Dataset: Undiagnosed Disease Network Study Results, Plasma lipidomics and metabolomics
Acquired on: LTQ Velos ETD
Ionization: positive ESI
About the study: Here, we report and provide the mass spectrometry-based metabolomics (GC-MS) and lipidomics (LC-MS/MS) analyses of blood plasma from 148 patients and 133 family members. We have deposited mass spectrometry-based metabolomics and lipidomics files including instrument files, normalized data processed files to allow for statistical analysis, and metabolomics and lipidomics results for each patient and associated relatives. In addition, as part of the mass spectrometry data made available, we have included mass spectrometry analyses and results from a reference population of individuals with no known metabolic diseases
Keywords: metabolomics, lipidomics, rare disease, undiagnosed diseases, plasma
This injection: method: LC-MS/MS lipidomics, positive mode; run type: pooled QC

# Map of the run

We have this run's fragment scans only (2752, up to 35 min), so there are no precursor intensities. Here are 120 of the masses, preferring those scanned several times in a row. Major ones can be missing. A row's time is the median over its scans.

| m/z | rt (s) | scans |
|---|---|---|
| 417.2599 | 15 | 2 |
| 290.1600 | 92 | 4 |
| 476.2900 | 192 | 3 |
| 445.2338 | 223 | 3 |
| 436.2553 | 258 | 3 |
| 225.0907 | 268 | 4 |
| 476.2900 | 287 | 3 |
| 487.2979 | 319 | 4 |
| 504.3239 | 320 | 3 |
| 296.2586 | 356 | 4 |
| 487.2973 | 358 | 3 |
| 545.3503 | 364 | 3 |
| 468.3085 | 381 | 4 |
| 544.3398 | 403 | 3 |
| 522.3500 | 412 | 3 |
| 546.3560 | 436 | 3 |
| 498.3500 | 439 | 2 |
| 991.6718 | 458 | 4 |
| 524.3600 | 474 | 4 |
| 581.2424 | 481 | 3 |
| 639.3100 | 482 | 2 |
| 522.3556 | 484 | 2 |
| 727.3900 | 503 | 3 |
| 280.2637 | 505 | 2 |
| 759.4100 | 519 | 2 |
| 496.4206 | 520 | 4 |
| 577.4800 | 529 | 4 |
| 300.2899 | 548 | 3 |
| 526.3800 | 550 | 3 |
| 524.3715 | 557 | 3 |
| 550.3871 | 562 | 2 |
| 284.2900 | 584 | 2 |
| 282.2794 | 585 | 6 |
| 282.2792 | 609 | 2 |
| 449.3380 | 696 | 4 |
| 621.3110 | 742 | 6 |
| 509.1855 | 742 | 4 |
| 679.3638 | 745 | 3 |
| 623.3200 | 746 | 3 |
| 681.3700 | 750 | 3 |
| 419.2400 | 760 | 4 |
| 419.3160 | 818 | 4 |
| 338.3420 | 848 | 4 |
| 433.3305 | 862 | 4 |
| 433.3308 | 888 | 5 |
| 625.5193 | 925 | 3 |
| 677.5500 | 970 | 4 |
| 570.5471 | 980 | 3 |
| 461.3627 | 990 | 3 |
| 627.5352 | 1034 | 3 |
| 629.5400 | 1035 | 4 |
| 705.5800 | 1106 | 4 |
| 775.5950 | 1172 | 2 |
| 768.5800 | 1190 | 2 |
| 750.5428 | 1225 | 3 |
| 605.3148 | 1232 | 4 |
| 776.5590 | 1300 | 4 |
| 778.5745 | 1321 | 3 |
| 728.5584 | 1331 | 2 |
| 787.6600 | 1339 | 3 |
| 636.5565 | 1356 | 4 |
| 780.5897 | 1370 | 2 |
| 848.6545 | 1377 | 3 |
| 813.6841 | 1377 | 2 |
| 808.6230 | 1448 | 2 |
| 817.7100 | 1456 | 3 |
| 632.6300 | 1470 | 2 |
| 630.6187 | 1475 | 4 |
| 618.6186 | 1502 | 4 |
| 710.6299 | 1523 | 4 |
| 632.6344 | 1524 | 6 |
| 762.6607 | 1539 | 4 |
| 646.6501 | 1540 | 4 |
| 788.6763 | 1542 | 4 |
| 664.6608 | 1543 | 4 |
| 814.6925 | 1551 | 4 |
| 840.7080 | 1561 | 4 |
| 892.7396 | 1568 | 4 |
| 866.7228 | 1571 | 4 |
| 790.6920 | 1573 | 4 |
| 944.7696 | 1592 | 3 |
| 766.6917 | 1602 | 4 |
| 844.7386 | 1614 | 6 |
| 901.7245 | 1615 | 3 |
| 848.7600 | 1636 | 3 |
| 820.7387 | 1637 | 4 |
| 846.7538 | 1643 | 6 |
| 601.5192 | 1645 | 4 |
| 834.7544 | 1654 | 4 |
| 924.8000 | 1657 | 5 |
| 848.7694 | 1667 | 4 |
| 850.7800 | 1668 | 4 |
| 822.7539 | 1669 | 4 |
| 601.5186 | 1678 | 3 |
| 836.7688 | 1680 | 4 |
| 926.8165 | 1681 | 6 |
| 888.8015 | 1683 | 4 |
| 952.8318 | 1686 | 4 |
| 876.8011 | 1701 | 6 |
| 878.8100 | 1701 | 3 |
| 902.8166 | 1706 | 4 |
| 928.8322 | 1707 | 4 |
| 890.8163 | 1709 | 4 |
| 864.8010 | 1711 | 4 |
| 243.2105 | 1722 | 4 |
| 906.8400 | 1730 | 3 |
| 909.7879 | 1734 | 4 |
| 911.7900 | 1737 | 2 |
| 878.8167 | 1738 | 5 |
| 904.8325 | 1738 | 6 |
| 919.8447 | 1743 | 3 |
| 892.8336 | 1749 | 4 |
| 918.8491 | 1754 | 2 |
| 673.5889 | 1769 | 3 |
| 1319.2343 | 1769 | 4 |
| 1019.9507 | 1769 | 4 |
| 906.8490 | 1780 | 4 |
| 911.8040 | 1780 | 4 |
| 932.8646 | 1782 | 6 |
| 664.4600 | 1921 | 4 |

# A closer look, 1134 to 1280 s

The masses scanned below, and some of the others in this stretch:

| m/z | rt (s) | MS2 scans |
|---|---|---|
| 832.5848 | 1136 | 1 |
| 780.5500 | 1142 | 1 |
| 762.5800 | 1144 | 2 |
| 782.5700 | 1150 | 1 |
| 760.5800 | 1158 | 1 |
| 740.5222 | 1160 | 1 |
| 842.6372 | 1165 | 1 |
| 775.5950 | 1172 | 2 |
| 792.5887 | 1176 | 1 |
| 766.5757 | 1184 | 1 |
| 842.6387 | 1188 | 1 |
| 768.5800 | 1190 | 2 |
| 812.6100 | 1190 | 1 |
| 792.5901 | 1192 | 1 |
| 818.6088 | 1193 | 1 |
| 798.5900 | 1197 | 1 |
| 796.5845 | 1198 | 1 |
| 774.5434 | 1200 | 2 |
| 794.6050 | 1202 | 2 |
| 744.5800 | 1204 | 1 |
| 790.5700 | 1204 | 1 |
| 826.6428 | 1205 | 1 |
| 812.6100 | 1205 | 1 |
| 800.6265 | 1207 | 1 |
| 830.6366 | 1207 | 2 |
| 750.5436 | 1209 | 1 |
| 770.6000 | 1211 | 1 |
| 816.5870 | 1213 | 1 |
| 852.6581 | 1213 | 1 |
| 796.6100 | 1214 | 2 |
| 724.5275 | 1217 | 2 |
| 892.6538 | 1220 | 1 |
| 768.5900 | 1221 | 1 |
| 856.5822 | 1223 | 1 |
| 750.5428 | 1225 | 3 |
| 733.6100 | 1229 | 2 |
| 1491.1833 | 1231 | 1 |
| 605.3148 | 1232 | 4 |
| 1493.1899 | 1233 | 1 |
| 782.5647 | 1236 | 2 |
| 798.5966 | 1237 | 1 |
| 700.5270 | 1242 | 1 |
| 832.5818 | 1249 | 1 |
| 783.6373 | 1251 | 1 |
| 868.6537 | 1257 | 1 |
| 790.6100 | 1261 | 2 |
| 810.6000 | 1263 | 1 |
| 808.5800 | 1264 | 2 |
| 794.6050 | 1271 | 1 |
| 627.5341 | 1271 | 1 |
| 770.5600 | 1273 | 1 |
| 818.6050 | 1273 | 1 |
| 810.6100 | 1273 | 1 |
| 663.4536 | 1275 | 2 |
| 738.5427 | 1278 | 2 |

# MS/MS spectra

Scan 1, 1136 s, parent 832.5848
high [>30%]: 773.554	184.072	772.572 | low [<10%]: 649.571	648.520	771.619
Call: [M+H]+ of PC 40:7, C48H82NO8P (rule-based lipid annotation).
Assigned peaks: 184.072: C5H15NO4P+; 649.571: C41H78O3P+ (C7H5NO5 lost)

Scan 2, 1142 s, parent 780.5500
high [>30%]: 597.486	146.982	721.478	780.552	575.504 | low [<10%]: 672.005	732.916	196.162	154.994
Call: Likely formula C42H80NO8P ([M+Na]+, ion C42H80NNaO8P+). Likely class: Glycerophospholipids.
Assigned peaks: 146.982: C2H5NaO4P+; 575.504: C37H67O4+; 721.478: C39H71NaO8P+ (C3H9N lost); 780.552: C42H80NNaO8P+ precursor

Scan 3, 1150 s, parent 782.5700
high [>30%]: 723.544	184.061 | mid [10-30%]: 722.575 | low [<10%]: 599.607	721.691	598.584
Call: Ion formula probably C44H81NO8P+. Some main peaks are unassigned, so the spectrum may be mixed.

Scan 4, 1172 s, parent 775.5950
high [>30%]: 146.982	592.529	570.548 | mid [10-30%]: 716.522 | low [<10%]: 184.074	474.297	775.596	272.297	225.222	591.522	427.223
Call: Ion formula probably C42H84N2O8P+. A better scan would help confirm this.
Assigned peaks: 184.074: C5H15NO4P+; 474.297: C24H45NO6P+; 570.548: C35H72NO4+; 592.529: C37H70NO4+ (C5H14NO4P lost); 716.522: C39H75NO8P+ (C3H9N lost); 775.596: C42H84N2O8P+ precursor

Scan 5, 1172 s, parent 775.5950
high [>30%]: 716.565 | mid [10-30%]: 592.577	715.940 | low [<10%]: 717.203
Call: Ion formula probably C42H84N2O8P+. A better scan would help confirm this.

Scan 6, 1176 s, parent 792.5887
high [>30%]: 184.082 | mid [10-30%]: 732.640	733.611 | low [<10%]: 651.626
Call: Ion formula probably C46H83NO7P+. A better scan would help confirm this.

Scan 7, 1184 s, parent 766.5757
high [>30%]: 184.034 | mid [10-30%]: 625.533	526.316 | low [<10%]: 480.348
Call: Ion formula probably C44H81NO7P+. A better scan would help confirm this. Some main peaks are unassigned, so the spectrum may be mixed.

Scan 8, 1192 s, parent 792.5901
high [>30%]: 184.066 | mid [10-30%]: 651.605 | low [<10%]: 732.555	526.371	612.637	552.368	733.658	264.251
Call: Ion formula probably C46H83NO7P+. A better scan would help confirm this.

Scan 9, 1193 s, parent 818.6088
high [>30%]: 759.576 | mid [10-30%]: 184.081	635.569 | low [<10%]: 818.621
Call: Ion formula probably C48H85NO7P+. A better scan would help confirm this.

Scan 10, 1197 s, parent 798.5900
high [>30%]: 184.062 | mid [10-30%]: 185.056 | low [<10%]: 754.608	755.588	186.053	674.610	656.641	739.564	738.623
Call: Ion formula probably C45H83NO8P+. The selected precursor is its M+2 isotope peak.

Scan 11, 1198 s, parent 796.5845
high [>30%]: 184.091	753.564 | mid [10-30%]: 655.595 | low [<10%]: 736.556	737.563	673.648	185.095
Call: Ion formula probably C45H83NO8P+. A better scan would help confirm this. Some main peaks are unassigned, so the spectrum may be mixed.

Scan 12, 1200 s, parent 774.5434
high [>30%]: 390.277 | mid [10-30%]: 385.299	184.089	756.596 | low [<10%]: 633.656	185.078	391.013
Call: Ion formula probably C45H77NO7P+. A better scan would help confirm this.
Assigned peaks: 385.299: C25H39NO2+•; 390.277: C20H41NO4P+

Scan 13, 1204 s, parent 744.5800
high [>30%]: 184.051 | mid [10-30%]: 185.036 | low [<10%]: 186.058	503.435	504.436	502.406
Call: Ion formula probably C42H81NO7P+. The selected precursor is its M+2 isotope peak.

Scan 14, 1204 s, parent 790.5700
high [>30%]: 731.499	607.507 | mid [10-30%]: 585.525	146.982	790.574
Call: Likely formula C44H82NO7P ([M+Na]+, ion C44H82NNaO7P+). Likely class: Glycerophospholipids.
Assigned peaks: 146.982: C2H5NaO4P+; 585.525: C39H69O3+; 731.499: C41H73NaO7P+ (C3H9N lost); 790.574: C44H82NNaO7P+ precursor

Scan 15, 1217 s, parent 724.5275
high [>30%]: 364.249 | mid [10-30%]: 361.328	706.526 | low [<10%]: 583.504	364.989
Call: Composition C41H75NO7P+; not identified further. Likely class: Glycerophospholipids. A better scan would help confirm this.
Assigned peaks: 364.249: C21H34NO4+

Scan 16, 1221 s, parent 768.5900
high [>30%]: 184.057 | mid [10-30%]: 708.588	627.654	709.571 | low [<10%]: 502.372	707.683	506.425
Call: Ion formula probably C44H83NO7P+. A better scan would help confirm this.

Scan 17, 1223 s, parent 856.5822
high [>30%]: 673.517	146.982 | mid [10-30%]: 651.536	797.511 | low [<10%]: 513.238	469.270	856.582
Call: Tentatively the lipid PC 40:6 (C48H84NO8P, [M+Na]+).
Assigned peaks: 146.982: C2H5NaO4P+; 513.238: C27H39NaO6P+; 651.536: C43H71O4+; 797.511: C45H75NaO8P+ (C3H9N lost); 856.582: C48H84NNaO8P+ precursor

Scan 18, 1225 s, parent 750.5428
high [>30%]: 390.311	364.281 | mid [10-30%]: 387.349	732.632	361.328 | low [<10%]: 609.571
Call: Ion formula probably C43H77NO7P+. A better scan would help confirm this.

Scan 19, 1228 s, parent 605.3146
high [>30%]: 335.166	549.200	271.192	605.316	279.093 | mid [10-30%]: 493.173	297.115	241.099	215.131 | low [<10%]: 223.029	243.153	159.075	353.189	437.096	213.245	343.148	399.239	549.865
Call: Composition C33H51O6P2+; not identified further. A better scan would help confirm this.

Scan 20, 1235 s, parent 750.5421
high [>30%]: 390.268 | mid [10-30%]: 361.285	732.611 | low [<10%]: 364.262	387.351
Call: Likely formula C43H78NO8P ([M+H-H2O]+, ion C43H77NO7P+). Likely class: Glycerophospholipids.
Assigned peaks: 364.262: C18H39NO4P+

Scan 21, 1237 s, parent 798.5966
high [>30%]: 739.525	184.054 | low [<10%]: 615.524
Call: Ion formula probably C45H85NO8P+. A better scan would help confirm this.
Assigned peaks: 739.525: C42H76O8P+ (C3H9N lost)

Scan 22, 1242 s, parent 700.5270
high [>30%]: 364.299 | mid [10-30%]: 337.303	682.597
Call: Ion formula probably C39H75NO7P+. Likely class: Glycerophospholipids. A better scan would help confirm this.

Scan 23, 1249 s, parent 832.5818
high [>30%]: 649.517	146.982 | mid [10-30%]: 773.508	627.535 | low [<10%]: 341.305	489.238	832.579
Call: Tentatively the lipid PC 38:4 (C46H84NO8P, [M+Na]+).
Assigned peaks: 146.982: C2H5NaO4P+; 341.305: C21H41O3+; 489.238: C25H39NaO6P+; 773.508: C43H75NaO8P+ (C3H9N lost); 832.579: C46H84NNaO8P+ precursor

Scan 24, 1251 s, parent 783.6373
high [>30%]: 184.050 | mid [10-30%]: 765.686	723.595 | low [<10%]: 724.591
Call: Likely formula C45H87N2O6P ([M+H]+, ion C45H88N2O6P+). A better scan would help confirm this.
Assigned peaks: 723.595: C43H82NO5P+•

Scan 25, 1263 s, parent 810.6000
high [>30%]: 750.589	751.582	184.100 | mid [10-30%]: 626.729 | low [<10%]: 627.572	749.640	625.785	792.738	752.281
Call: Composition C46H85NO8P+; not identified further.

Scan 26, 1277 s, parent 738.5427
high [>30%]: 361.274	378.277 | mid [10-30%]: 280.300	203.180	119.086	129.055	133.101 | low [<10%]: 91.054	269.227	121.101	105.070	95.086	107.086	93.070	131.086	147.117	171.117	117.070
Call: Composition C42H77NO7P+; not identified further. Likely class: Glycerophospholipids.
Assigned peaks: 91.054: C7H7+; 93.070: C7H9+; 95.086: C7H11+; 105.070: C8H9+; 107.086: C8H11+; 117.070: C9H9+; 119.086: C9H11+; 121.101: C9H13+; 129.055: C6H9O3+; 131.086: C10H11+; 133.101: C10H13+; 147.117: C11H15+; 171.117: C13H15+; 203.180: C15H23+; 269.227: C20H29+; 280.300: C19H38N+; 361.274: C23H37O3+; 378.277: C19H41NO4P+

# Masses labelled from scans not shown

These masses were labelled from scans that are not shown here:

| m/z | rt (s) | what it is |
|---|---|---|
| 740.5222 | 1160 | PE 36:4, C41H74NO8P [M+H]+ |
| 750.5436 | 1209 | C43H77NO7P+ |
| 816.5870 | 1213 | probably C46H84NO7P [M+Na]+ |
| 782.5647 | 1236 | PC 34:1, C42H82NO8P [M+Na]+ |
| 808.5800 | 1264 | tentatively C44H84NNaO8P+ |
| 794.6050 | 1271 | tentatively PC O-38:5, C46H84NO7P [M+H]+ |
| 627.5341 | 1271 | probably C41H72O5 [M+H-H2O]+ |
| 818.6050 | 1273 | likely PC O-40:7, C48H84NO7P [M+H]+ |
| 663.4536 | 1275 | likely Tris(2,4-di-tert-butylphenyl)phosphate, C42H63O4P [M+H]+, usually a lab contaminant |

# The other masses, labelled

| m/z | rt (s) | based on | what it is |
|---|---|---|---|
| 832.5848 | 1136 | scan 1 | PC 40:7, C48H82NO8P [M+H]+ |
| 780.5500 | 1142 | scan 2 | probably C42H80NO8P [M+Na]+ |
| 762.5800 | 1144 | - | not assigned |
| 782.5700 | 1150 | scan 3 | tentatively C44H81NO8P+ (the spectrum may be mixed) |
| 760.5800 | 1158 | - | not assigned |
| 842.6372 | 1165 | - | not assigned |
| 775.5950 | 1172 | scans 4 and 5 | tentatively C42H84N2O8P+ |
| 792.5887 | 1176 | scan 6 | tentatively C46H83NO7P+ |
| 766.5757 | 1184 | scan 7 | tentatively C44H81NO7P+ (the spectrum may be mixed) |
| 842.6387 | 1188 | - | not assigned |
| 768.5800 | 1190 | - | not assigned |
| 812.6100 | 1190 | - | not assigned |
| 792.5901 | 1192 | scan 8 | tentatively C46H83NO7P+ |
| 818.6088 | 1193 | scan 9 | tentatively C48H85NO7P+ |
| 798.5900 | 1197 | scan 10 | perhaps an isotope peak of C45H83NO8P+ |
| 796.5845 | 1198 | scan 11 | tentatively C45H83NO8P+ (the spectrum may be mixed) |
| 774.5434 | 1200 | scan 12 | tentatively C45H77NO7P+ |
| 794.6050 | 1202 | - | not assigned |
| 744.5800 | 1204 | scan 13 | perhaps an isotope peak of C42H81NO7P+ |
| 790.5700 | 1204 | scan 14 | probably C44H82NO7P [M+Na]+ |
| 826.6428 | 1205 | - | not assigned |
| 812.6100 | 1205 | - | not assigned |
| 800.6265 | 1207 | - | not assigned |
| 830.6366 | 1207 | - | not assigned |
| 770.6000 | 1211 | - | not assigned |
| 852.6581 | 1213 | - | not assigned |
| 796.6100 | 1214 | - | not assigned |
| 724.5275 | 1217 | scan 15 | probably C41H75NO7P+ |
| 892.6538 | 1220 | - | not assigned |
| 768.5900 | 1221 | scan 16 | tentatively C44H83NO7P+ |
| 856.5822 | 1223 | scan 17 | tentatively PC 40:6, C48H84NO8P [M+Na]+ |
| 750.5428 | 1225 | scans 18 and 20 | probably C43H78NO8P [M+H-H2O]+ |
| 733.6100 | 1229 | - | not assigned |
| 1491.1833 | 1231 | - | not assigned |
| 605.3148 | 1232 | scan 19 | probably C33H51O6P2+ |
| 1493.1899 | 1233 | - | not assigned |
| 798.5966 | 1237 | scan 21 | tentatively C45H85NO8P+ |
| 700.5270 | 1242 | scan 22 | tentatively C39H75NO7P+ |
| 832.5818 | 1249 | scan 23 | tentatively PC 38:4, C46H84NO8P [M+Na]+ |
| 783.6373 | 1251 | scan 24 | probably C45H87N2O6P [M+H]+ |
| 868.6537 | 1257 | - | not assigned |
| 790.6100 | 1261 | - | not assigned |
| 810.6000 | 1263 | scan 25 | probably C46H85NO8P+ |
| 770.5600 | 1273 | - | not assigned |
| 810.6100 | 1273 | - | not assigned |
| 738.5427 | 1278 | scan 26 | C42H77NO7P+ |